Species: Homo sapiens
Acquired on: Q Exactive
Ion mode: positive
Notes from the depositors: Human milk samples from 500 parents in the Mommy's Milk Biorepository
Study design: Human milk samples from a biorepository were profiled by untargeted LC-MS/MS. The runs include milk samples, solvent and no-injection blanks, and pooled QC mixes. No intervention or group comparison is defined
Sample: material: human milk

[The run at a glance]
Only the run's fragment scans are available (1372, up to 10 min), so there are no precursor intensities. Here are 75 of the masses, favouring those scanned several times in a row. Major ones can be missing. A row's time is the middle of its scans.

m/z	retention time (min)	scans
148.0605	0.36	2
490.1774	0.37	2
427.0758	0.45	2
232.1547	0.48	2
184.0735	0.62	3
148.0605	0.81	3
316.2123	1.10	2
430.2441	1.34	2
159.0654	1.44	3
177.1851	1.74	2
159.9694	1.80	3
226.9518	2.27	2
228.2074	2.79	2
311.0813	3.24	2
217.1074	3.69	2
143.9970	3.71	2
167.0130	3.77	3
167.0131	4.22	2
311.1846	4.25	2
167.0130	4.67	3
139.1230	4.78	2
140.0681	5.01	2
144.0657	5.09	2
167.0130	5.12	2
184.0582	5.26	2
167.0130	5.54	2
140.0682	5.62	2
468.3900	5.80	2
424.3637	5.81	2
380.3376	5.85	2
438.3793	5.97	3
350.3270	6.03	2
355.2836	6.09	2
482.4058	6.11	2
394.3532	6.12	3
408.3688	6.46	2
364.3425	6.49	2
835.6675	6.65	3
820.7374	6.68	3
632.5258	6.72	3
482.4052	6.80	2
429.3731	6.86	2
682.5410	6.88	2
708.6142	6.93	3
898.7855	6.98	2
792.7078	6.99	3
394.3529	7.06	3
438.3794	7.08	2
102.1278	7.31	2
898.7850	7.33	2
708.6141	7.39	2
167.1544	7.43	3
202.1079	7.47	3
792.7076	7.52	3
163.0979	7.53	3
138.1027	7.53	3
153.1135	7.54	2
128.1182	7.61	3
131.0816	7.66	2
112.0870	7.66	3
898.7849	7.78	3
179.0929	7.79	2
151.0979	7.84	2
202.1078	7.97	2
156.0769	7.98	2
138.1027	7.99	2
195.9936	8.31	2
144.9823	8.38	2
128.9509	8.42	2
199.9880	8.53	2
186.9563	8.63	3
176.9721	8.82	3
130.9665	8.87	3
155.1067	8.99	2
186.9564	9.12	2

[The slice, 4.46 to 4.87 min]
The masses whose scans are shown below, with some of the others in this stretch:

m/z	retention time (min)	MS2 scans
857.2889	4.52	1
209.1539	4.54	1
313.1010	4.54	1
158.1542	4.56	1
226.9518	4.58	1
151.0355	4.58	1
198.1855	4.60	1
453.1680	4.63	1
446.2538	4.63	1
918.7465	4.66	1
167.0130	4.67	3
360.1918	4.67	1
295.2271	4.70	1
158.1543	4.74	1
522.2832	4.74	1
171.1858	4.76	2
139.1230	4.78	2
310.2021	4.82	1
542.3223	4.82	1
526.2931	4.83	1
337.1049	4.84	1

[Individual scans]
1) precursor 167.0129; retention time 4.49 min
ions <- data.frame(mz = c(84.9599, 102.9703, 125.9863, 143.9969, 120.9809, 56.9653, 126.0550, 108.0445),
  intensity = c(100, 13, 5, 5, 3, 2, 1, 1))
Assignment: Reads as inorganic or metal-containing ion.

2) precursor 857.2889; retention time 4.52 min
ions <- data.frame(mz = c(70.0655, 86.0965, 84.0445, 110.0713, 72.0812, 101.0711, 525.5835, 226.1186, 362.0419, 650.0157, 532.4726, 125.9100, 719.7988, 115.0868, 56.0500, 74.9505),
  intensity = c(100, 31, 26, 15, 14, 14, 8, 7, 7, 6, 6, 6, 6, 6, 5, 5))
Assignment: Small ions: 115.0868 C5H11N2O+, 110.0713 C5H8N3+, 101.0711 C4H9N2O+, 86.0965 C5H12N+, 84.0445 C4H6NO+, 72.0812 C4H10N+, 70.0655 C4H8N+, 56.0500 C3H6N+.

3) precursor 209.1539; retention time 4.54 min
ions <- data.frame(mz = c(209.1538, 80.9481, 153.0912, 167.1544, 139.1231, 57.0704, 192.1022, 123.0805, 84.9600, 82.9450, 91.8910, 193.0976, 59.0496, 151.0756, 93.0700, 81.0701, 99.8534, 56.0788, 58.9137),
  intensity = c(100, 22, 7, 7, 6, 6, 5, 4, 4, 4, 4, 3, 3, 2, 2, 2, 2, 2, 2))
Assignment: Ion formula probably C13H21O2+.

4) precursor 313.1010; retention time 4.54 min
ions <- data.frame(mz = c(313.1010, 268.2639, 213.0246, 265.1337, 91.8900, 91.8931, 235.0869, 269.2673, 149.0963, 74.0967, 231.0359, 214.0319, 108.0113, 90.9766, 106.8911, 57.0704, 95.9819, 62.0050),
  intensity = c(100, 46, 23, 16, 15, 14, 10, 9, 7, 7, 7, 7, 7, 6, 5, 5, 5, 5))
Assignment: Small ions: 149.0963 C10H13O+, 74.0967 C4H12N+, 57.0704 C4H9+.

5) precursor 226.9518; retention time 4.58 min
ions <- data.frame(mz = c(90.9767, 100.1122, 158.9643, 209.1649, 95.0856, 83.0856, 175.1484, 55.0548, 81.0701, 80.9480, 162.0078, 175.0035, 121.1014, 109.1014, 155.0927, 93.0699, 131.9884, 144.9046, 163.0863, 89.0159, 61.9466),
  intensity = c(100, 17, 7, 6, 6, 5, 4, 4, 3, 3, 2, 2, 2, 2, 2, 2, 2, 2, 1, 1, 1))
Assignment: Reads as salt cluster ion.

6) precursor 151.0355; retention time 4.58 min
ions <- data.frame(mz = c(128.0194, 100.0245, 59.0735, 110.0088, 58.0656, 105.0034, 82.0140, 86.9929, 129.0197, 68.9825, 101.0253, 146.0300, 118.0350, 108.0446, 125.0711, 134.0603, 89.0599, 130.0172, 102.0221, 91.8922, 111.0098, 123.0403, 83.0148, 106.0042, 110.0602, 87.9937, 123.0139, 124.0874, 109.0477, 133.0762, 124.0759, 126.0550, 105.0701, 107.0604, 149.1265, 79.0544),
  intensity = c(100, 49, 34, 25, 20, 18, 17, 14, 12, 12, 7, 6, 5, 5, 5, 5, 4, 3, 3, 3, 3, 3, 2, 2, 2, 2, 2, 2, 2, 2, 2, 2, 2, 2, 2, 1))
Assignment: Probably not a sample metabolite as such: magnesium adduct ion, MgC5H7N2O2+. This scan alone may not settle the call.

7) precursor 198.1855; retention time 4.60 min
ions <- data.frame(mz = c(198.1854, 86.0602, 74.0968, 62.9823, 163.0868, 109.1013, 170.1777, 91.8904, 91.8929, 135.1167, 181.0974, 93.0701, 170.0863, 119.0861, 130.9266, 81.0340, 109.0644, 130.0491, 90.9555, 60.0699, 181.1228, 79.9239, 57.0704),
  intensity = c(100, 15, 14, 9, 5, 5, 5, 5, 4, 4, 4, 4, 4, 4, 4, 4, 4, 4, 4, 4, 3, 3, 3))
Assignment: Ion C12H24NO+, likely [M+H]+ of C12H23NO; structure open.

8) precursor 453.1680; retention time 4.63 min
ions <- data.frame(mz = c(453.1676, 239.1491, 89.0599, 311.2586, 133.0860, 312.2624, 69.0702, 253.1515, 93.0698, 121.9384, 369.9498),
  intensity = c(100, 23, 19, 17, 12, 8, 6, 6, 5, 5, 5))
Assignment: Small ions: 133.0860 C6H13O3+, 93.0698 C7H9+, 89.0599 C4H9O2+, 69.0702 C5H9+.

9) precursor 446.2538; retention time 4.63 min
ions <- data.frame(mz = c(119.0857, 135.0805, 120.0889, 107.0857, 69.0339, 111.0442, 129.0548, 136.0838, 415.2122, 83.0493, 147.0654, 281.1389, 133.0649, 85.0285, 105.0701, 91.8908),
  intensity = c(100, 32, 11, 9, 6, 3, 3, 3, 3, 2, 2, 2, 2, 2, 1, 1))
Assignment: Ion C25H36NO6+, likely [M+NH4]+ of C25H32O6; structure open.
Annotated peaks:
69.0339 = C4H5O+
107.0857 = C8H11+
119.0857 = C9H11+
135.0805 = C9H11O+
Possible structures for C25H32O6 [M+NH4]+ (probability):
Cc1ccc(C2OC(C(O)CO)C3OC(c4ccc(C)c(C)c4)OC(C)C3O2)cc1C (13%)
Cc1ccc(C2OC3COC(c4ccc(C(C)C)cc4)OC3C(C(O)CO)O2)cc1C (9%)
Cc1ccc(C2OCC3OC(c4ccc(C(C)C)cc4)OC(C(O)CO)C3O2)cc1C (5%)
other (73%)

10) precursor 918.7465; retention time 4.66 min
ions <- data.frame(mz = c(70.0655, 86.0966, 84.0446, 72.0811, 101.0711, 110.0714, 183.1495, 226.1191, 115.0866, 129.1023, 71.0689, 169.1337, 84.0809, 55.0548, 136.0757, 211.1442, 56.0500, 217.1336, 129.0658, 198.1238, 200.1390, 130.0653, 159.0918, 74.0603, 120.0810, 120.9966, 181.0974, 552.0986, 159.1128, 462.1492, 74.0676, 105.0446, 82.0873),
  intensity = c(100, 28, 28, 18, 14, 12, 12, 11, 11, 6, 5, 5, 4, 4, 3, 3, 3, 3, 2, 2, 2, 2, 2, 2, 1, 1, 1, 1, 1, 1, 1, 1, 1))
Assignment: Ion formula probably C48H104NO14+. Another ion of the same compound would help confirm this.
Annotated peaks:
55.0548 = C4H7+
70.0655 = C4H8N+
72.0811 = C4H10N+
84.0446 = C4H6NO+
84.0809 = C5H10N+
86.0966 = C5H12N+

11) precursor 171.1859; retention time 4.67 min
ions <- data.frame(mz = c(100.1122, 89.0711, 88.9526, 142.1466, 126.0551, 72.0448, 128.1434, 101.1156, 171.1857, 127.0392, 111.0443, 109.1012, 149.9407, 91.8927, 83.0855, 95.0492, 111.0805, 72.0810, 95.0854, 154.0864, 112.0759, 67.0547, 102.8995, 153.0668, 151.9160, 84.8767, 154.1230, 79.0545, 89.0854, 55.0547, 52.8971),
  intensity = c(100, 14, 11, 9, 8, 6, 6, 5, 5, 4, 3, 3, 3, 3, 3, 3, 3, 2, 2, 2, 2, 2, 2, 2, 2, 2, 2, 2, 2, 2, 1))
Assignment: Ion C10H23N2+, likely [M+H]+ of C10H22N2; structure open.
Annotated peaks:
100.1122 = C6H14N+
128.1434 = C8H18N+
171.1857 = C10H23N2+ precursor

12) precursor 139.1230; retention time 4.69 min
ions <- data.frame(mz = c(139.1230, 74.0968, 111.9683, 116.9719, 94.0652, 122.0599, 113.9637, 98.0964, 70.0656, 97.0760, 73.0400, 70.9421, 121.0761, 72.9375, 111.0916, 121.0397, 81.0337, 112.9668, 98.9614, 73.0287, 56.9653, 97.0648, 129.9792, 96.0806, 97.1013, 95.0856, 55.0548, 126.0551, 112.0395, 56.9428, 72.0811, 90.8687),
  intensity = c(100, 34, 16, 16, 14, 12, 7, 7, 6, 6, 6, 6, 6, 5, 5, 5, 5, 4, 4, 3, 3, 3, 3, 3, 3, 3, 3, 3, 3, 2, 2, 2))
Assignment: Ion formula probably C8H15N2+.

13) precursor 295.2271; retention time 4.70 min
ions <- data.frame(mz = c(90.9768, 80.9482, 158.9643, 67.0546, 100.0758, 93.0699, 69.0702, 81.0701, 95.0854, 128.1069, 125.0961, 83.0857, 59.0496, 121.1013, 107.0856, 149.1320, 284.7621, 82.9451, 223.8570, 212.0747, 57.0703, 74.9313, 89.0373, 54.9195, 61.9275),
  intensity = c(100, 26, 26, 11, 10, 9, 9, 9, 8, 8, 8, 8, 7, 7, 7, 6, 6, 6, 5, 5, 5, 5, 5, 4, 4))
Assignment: The ion is C18H31O3+. Some main peaks are unassigned, so the spectrum may be mixed.

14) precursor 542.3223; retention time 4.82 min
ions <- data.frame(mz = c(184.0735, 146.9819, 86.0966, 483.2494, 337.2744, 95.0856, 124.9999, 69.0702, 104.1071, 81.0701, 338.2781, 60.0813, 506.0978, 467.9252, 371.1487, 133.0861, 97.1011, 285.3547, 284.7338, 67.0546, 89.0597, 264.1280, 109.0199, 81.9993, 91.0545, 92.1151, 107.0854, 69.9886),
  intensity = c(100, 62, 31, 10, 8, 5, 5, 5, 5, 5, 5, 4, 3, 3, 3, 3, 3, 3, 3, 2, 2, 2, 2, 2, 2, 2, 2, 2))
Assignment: Ion formula probably C26H50NNaO7P+.
Annotated peaks:
69.0702 = C5H9+
81.0701 = C6H9+
86.0966 = C5H12N+
95.0856 = C7H11+
104.1071 = C5H14NO+
146.9819 = C2H5NaO4P+
337.2744 = C21H37O3+
483.2494 = C23H41NaO7P+

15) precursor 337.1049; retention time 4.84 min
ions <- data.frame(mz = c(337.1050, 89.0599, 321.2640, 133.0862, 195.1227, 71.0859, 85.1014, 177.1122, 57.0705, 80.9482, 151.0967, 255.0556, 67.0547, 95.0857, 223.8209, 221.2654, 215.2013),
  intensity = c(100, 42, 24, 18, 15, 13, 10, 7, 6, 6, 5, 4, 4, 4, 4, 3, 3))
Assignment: Likely Diethylene glycol dibenzoate, O=C(OCCOCCOC(=O)c1ccccc1)c1ccccc1 (C18H18O5, [M+Na]+). Another ion of the same compound would help confirm this.
Annotated peaks:
57.0705 = C4H9+
67.0547 = C5H7+
71.0859 = C5H11+
85.1014 = C6H13+
95.0857 = C7H11+
337.1050 = C18H18NaO5+ precursor

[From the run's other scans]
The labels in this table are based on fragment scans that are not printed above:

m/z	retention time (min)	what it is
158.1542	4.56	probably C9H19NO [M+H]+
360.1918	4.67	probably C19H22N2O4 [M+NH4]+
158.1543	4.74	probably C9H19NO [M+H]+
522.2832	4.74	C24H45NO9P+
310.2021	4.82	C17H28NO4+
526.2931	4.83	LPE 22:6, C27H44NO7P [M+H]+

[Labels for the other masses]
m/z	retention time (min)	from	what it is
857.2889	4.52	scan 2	unlabelled
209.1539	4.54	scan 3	tentatively C13H21O2+
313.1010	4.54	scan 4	unlabelled
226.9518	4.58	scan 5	probably a salt cluster ion
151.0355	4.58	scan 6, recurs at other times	probably a magnesium adduct ion (perhaps background, or a peak's tail)
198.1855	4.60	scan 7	probably C12H23NO [M+H]+
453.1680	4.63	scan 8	unlabelled
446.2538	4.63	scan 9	probably C25H32O6 [M+NH4]+
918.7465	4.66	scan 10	tentatively C48H104NO14+
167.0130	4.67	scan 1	probably an inorganic or metal-containing ion
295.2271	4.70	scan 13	probably C18H31O3+ (the spectrum may be mixed)
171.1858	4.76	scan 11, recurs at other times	probably C10H22N2 [M+H]+ (perhaps background, or a peak's tail)
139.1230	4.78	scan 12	tentatively C8H15N2+
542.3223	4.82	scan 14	tentatively C26H50NNaO7P+
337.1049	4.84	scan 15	likely Diethylene glycol dibenzoate, C18H18O5 [M+Na]+, usually a lab contaminant